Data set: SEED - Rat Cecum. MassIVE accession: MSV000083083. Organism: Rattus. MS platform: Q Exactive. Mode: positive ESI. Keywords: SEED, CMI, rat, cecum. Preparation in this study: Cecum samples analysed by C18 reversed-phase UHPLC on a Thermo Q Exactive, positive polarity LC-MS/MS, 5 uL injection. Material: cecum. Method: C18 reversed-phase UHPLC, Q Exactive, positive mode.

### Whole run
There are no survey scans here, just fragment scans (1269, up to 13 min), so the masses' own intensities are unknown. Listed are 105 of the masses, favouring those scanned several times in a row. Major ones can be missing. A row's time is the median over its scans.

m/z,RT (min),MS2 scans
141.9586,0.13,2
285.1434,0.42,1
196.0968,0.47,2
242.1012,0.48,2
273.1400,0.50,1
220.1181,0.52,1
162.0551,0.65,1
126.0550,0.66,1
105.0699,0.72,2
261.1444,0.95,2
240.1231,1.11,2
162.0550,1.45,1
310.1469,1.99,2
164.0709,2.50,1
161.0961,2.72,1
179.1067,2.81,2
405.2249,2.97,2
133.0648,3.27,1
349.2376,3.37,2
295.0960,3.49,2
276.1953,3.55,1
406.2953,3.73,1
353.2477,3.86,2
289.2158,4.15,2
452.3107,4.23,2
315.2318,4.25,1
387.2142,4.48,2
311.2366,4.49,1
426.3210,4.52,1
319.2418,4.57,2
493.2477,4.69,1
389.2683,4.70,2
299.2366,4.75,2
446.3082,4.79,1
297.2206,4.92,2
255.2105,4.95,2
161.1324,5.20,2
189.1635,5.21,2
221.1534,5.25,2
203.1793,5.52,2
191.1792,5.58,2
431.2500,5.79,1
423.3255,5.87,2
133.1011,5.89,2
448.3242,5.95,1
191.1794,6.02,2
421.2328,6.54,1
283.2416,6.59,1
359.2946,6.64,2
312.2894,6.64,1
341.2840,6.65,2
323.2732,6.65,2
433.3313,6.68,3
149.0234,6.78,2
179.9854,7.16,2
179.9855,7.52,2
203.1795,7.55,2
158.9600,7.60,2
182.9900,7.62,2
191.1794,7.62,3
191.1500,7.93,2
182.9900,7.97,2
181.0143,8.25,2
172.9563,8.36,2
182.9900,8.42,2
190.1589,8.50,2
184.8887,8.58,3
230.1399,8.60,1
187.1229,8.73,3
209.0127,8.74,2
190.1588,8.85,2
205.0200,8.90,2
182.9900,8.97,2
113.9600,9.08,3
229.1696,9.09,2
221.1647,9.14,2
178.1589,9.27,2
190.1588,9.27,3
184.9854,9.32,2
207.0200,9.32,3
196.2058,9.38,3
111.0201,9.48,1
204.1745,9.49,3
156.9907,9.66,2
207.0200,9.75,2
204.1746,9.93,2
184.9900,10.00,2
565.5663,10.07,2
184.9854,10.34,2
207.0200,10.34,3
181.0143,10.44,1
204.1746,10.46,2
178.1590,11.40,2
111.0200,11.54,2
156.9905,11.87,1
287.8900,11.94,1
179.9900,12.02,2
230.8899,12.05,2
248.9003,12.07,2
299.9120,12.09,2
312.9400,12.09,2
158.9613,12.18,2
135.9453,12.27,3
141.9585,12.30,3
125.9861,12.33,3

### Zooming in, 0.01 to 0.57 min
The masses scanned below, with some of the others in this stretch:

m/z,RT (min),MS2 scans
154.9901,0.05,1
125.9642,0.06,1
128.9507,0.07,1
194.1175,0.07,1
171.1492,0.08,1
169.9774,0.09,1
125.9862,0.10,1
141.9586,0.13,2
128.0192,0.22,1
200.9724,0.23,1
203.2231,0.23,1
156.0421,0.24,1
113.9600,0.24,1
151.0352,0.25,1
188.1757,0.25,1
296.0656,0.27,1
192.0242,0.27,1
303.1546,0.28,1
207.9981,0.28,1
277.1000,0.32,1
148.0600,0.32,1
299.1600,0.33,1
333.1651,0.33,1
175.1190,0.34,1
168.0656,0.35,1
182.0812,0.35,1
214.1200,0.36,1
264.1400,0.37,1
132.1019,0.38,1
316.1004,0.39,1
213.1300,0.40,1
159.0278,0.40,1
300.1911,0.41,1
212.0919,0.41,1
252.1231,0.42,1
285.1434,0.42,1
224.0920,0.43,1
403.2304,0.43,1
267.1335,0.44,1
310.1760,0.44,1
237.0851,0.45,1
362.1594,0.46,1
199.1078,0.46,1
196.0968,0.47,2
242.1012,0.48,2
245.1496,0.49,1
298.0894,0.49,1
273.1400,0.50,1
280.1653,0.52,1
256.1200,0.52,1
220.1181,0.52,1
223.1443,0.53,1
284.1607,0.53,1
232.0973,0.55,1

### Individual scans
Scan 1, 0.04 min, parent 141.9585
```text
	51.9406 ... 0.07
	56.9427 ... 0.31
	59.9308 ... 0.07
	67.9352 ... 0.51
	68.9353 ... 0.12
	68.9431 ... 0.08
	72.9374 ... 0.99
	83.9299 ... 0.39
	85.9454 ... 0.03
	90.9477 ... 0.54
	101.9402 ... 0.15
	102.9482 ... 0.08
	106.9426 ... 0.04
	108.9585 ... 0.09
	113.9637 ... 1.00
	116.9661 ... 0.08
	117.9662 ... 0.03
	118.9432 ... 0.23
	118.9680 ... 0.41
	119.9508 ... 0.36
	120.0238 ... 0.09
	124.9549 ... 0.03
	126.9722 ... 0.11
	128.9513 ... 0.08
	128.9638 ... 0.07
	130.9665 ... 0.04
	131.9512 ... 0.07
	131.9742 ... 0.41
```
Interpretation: Reads as inorganic or metal-containing ion.

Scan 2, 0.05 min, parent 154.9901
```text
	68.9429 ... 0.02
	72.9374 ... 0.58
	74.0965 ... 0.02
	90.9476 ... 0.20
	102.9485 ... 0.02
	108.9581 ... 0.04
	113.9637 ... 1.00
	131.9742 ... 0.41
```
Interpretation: Reads as inorganic or metal-containing ion.

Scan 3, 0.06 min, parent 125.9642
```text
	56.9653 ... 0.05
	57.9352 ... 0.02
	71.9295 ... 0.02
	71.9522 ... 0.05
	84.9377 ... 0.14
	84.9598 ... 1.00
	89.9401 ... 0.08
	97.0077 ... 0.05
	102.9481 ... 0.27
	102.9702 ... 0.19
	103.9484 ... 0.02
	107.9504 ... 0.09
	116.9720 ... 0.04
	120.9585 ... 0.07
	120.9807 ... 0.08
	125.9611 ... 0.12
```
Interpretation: Reads as inorganic or metal-containing ion.

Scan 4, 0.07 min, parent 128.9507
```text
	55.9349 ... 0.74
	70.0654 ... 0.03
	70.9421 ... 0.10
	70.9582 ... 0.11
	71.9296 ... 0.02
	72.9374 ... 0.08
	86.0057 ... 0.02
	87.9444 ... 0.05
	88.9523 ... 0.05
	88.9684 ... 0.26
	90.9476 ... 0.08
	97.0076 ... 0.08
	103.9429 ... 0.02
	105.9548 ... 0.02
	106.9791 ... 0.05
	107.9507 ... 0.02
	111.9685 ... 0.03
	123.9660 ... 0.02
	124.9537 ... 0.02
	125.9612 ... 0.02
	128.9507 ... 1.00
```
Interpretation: Reads as inorganic or metal-containing ion.

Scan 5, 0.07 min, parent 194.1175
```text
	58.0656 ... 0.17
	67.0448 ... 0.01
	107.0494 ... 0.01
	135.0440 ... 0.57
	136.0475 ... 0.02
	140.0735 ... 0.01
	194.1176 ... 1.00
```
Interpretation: [M]+ of C11H16NO2; best candidate, uncertain: (4-carboxyphenyl)methyl-trimethylazanium, C[N+](C)(C)Cc1ccc(C(=O)O)cc1.
Possible structures for C11H16NO2 [M]+ (probability): 58% (4-carboxyphenyl)methyl-trimethylazanium, C[N+](C)(C)Cc1ccc(C(=O)O)cc1 | 6% (3-carboxyphenyl)methyl-trimethylazanium, C[N+](C)(C)Cc1cccc(C(=O)O)c1 | 36% other
Peaks: 58.0656: C3H8N+ (loss of C8H8O2) | 135.0440: C8H7O2+ (loss of C3H9N) | 194.1176: C11H16NO2+ precursor

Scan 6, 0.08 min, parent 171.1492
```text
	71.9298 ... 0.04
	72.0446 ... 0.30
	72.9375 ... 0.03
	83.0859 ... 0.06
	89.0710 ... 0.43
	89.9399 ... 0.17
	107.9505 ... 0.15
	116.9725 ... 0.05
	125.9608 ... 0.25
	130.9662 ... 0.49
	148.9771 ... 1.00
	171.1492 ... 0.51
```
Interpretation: Best ion formula, uncertain: C9H19N2O+. Much of the strong signal is not assigned to this ion.

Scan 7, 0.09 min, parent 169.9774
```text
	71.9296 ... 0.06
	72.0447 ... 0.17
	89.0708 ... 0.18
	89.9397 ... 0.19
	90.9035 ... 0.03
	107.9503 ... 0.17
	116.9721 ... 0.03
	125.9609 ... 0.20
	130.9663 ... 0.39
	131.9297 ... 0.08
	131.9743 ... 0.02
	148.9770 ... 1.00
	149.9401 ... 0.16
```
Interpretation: Reads as inorganic or metal-containing ion.

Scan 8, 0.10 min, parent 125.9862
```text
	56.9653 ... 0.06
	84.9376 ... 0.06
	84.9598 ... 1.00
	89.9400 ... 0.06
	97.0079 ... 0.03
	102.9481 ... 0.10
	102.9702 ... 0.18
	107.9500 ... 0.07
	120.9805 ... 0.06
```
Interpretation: Reads as inorganic or metal-containing ion.

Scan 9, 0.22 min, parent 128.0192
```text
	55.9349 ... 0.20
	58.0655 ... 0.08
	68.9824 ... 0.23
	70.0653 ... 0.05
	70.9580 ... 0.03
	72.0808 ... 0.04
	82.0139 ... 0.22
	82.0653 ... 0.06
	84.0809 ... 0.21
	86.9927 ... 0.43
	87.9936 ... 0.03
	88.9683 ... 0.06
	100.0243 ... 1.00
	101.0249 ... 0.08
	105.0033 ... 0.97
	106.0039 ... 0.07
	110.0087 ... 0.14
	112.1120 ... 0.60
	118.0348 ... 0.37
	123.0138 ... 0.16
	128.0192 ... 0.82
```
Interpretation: Probably not a sample metabolite as such: magnesium adduct ion, MgC3H6NO3+.

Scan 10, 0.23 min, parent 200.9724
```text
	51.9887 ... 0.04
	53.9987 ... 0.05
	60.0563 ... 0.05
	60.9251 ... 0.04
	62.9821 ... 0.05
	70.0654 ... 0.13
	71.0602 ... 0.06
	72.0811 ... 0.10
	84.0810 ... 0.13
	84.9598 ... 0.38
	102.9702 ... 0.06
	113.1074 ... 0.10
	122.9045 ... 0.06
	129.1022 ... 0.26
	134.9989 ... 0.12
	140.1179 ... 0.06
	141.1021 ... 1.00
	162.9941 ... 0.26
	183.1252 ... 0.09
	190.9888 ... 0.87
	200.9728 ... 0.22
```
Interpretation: Best ion formula, uncertain: C7H2N2NaO2S+. Another ion of the same compound would help confirm this. Much of the strong signal is not assigned to this ion.

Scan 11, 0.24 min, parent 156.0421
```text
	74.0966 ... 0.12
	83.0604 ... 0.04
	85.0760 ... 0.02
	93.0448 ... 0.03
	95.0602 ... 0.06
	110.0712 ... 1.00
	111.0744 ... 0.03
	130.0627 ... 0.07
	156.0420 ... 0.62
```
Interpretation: Reads as inorganic or metal-containing ion. A better scan would help confirm this.

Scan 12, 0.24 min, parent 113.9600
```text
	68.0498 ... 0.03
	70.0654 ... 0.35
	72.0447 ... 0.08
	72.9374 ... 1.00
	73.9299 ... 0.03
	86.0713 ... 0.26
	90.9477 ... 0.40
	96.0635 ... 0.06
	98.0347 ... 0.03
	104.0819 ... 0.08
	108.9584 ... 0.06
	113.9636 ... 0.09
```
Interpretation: Reads as inorganic or metal-containing ion.

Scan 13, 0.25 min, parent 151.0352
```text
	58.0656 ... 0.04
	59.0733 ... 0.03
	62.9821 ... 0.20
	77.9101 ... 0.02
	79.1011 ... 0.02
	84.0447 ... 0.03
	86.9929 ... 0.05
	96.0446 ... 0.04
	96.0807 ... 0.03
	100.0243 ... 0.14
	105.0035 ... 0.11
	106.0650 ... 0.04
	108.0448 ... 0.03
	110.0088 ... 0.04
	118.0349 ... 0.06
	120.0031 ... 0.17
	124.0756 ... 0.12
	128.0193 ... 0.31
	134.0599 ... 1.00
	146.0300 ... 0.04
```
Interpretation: Probably not a sample metabolite as such: magnesium adduct ion, MgC5H7N2O2+.

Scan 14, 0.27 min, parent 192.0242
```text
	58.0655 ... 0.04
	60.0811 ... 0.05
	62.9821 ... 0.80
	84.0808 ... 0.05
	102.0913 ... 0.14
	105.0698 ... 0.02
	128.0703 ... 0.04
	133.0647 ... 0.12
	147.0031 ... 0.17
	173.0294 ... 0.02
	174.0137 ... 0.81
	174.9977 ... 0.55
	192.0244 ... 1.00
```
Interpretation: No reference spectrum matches. Formula: undetermined. Mass differences fit NH3 to 174.9977, H2O to 174.0137, CH3NO to 147.0031, C5H7NO3 to 62.9821.

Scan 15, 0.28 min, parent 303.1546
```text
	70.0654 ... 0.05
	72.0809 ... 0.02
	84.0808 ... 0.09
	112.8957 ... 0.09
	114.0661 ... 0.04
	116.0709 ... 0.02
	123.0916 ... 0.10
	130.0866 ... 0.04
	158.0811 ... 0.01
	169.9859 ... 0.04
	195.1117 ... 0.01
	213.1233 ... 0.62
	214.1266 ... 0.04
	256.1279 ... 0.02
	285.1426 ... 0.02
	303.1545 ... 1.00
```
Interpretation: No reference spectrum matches. Candidate ion formulas, none certain: C13H23N2O6+ 0.79. The first would be C13H22N2O6 as [M+H]+. If C13H23N2O6+: fragments: 213.1233 C10H17N2O3+, 130.0866 C6H12NO2+, 123.0916 C7H11N2+, 84.0808 C5H10N+, 70.0654 C4H8N+. Mass differences fit C6H12O6 to 123.0916.

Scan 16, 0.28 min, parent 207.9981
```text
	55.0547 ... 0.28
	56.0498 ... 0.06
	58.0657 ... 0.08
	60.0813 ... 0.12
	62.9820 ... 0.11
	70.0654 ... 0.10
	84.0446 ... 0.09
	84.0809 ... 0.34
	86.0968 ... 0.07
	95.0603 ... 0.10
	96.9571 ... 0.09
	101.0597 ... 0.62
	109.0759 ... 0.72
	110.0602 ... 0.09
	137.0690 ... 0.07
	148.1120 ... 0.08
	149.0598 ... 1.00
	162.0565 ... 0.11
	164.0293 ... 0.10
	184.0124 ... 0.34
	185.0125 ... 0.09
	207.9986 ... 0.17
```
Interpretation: Best ion formula, uncertain: C5H8KNNaO4+. Another ion of the same compound would help confirm this. Much of the strong signal is not assigned to this ion.

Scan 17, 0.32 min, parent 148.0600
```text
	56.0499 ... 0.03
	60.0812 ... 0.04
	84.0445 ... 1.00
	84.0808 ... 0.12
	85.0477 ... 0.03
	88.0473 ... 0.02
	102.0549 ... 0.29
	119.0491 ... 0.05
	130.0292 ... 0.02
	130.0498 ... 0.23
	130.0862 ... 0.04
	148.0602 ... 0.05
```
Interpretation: [M+H]+ of glutamic acid (C5H9NO4); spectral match. NC(CCC(=O)O)C(=O)O. Compound class: Organic acids and derivatives > Carboxylic acids and derivatives.
Peaks: 56.0499: C3H6N+ (loss of C2H4O4) | 84.0445: C4H6NO+ (loss of CH2O2 + H2O) | 102.0549: C4H8NO2+ (loss of CH2O2) | 130.0498: C5H8NO3+ (loss of H2O) | 148.0602: C5H10NO4+ precursor

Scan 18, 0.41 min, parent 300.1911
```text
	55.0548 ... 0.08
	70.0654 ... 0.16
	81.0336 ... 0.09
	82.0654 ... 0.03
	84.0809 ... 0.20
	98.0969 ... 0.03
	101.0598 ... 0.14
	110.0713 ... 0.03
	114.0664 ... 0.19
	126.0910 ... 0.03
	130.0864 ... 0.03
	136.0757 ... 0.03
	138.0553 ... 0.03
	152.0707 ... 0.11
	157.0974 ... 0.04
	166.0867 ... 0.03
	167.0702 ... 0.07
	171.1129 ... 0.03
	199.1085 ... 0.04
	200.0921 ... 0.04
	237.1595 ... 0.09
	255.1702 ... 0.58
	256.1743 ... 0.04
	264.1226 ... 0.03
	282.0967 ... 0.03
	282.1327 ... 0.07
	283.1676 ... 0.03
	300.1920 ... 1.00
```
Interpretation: Formula only (level 4): C14H25N3O4, [M+H]+.
Peaks: 55.0548: C4H7+ | 70.0654: C4H8N+ | 81.0336: C5H5O+ | 82.0654: C5H8N+ | 84.0809: C5H10N+ | 98.0969: C6H12N+ | 101.0598: C5H9O2+ (loss of C9H17N3O2) | 110.0713: C5H8N3+ (loss of C9H18O4) | 114.0664: C4H8N3O+ (loss of C10H18O3) | 126.0910: C7H12NO+ (loss of C7H14N2O3) | 130.0864: C6H12NO2+ (loss of C8H14N2O2) | 136.0757: C8H10NO+ (loss of C6H16N2O3) | 138.0553: C7H8NO2+ (loss of C7H18N2O2) | 152.0707: C8H10NO2+ (loss of C6H16N2O2) | 157.0974: C7H13N2O2+ (loss of C7H13NO2) | 166.0867: C9H12NO2+ (loss of C5H14N2O2) | 167.0702: C9H11O3+ (loss of C5H15N3O) | 171.1129: C8H15N2O2+ (loss of C6H11NO2) | 199.1085: C9H15N2O3+ (loss of C5H11NO) | 200.0921: C9H14NO4+ (loss of C5H12N2) | 237.1595: C13H21N2O2+ (loss of CH5NO2) | 255.1702: C13H23N2O3+ (loss of CH3NO) | 300.1920: C14H26N3O4+ precursor

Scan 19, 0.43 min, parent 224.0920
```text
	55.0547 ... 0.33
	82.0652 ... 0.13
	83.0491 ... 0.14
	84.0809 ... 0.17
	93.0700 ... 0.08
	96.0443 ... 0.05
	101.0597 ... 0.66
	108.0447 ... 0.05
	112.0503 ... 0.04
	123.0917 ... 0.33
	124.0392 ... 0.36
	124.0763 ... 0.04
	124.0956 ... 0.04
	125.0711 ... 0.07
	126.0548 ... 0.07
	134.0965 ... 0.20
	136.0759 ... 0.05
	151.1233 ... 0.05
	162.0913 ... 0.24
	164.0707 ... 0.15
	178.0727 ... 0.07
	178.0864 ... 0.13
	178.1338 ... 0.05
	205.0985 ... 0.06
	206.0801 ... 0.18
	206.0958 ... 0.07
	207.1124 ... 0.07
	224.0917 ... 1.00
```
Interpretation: Best ion formula, uncertain: C11H14NO4+.
Peaks: 55.0547: C4H7+ (loss of C7H7NO4) | 82.0652: C5H8N+ (loss of C6H6O4) | 83.0491: C5H7O+ (loss of C6H7NO3) | 84.0809: C5H10N+ (loss of C6H4O4) | 93.0700: C7H9+ (loss of C4H5NO4) | 96.0443: C5H6NO+ (loss of C6H8O3) | 101.0597: C5H9O2+ (loss of C6H5NO2) | 108.0447: C6H6NO+ (loss of C5H8O3) | 124.0392: C6H6NO2+ (loss of C5H8O2) | 124.0763: C7H10NO+ (loss of C4H4O3) | 126.0548: C6H8NO2+ (loss of C5H6O2) | 134.0965: C9H12N+ (loss of C2H2O4) | 136.0759: C8H10NO+ (loss of C3H4O3) | 162.0913: C10H12NO+ (loss of CH2O3) | 164.0707: C9H10NO2+ (loss of C2H4O2) | 178.0864: C10H12NO2+ (loss of CH2O2) | 224.0917: C11H14NO4+ precursor

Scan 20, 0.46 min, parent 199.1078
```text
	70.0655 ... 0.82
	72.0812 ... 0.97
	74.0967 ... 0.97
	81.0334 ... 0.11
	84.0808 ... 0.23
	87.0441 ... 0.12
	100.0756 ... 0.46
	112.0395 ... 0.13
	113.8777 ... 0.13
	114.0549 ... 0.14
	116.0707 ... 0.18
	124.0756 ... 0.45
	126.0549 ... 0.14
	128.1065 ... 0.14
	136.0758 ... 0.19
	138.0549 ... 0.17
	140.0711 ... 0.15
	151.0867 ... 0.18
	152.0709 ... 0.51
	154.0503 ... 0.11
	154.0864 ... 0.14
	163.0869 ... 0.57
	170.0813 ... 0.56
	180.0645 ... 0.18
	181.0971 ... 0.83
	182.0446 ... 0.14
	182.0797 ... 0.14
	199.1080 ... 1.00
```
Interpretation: Composition C9H15N2O3+; not identified further.
Peaks: 70.0655: C4H8N+ (loss of C5H7NO3) | 72.0812: C4H10N+ (loss of C5H5NO3) | 74.0967: C4H12N+ (loss of C5H3NO3) | 81.0334: C5H5O+ (loss of C4H10N2O2) | 84.0808: C5H10N+ (loss of C4H5NO3) | 87.0441: C4H7O2+ (loss of C5H8N2O) | 100.0756: C5H10NO+ (loss of C4H5NO2) | 112.0395: C5H6NO2+ (loss of C4H9NO) | 114.0549: C5H8NO2+ (loss of C4H7NO) | 116.0707: C5H10NO2+ (loss of C4H5NO) | 124.0756: C7H10NO+ (loss of C2H5NO2) | 126.0549: C6H8NO2+ (loss of C3H7NO) | 128.1065: C7H14NO+ (loss of C2HNO2) | 136.0758: C8H10NO+ (loss of CH5NO2) | 138.0549: C7H8NO2+ (loss of C2H7NO) | 140.0711: C7H10NO2+ (loss of C2H5NO) | 151.0867: C8H11N2O+ (loss of CH4O2) | 152.0709: C8H10NO2+ (loss of CH5NO) | 154.0503: C7H8NO3+ (loss of C2H7N) | 154.0864: C8H12NO2+ (loss of CH3NO) | 163.0869: C9H11N2O+ (loss of 2 H2O) | 170.0813: C8H12NO3+ (loss of CH3N) | 181.0971: C9H13N2O2+ (loss of H2O) | 199.1080: C9H15N2O3+ precursor

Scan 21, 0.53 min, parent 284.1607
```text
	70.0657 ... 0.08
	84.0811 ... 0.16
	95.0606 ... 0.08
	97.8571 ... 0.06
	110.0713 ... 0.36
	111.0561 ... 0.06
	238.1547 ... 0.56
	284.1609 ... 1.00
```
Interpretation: Composition C13H22N3O4+; not identified further.
Peaks: 70.0657: C4H8N+ | 84.0811: C5H10N+ | 95.0606: C5H7N2+ (loss of C8H15NO4) | 110.0713: C5H8N3+ (loss of C8H14O4) | 111.0561: C5H7N2O+ (loss of C8H15NO3) | 238.1547: C12H20N3O2+ (loss of CH2O2) | 284.1609: C13H22N3O4+ precursor

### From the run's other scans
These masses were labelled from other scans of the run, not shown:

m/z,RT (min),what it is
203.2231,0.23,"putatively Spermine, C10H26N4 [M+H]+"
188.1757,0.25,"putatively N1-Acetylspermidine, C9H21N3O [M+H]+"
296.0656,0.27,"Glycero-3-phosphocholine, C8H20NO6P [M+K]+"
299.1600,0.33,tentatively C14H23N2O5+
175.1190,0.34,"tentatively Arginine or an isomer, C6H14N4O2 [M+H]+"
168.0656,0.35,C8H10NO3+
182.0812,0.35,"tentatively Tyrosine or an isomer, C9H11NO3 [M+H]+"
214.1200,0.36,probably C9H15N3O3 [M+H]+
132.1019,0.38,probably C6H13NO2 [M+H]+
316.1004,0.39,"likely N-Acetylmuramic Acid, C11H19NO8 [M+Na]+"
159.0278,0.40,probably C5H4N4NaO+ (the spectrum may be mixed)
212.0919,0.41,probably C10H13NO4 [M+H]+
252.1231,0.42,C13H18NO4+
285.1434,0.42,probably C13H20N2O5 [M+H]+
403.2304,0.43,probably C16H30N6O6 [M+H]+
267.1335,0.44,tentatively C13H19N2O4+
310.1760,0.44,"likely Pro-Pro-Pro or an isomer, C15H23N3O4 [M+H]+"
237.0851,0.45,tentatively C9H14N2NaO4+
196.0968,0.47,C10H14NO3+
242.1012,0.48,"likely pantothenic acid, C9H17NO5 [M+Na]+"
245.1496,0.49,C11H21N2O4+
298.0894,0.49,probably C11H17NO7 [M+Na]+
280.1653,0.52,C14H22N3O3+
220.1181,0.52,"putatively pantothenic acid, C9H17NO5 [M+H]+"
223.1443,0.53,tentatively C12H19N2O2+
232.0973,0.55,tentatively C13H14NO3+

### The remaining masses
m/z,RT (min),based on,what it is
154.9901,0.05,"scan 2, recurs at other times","probably an inorganic or metal-containing ion (perhaps background, or a peak's tail)"
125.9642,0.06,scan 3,probably an inorganic or metal-containing ion
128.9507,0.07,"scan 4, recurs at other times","probably an inorganic or metal-containing ion (perhaps background, or a peak's tail)"
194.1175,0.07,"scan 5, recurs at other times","tentatively (4-carboxyphenyl)methyl-trimethylazanium, C11H16NO2 [M]+, usually a lab contaminant (perhaps background, or a peak's tail)"
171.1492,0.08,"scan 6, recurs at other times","tentatively C9H19N2O+ (the spectrum may be mixed) (perhaps background, or a peak's tail)"
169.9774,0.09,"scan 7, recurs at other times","probably an inorganic or metal-containing ion (perhaps background, or a peak's tail)"
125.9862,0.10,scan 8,probably an inorganic or metal-containing ion
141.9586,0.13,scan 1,probably an inorganic or metal-containing ion
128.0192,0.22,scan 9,probably a magnesium adduct ion
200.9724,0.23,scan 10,tentatively C7H2N2NaO2S+ (the spectrum may be mixed)
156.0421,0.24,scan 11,probably an inorganic or metal-containing ion
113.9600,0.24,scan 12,probably an inorganic or metal-containing ion
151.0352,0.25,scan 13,probably a magnesium adduct ion
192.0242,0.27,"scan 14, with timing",probably [M+2Na-H]+ of the molecule that gives 148.0600 (putatively glutamic acid)
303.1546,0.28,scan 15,no label
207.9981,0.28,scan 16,tentatively C5H8KNNaO4+ (the spectrum may be mixed)
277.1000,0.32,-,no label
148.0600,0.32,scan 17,"putatively glutamic acid, C5H9NO4 [M+H]+"
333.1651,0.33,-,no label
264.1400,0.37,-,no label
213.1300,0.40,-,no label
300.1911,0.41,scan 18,probably C14H25N3O4 [M+H]+
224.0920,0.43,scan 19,tentatively C11H14NO4+
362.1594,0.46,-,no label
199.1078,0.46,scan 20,C9H15N2O3+
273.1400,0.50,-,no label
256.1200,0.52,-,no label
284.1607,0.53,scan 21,C13H22N3O4+

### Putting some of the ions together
- At 0.32 min, 2 masses probably come from one molecule, putatively glutamic acid (C5H9NO4): 148.0600 [M+H]+ and 192.0242 [M+2Na-H]+.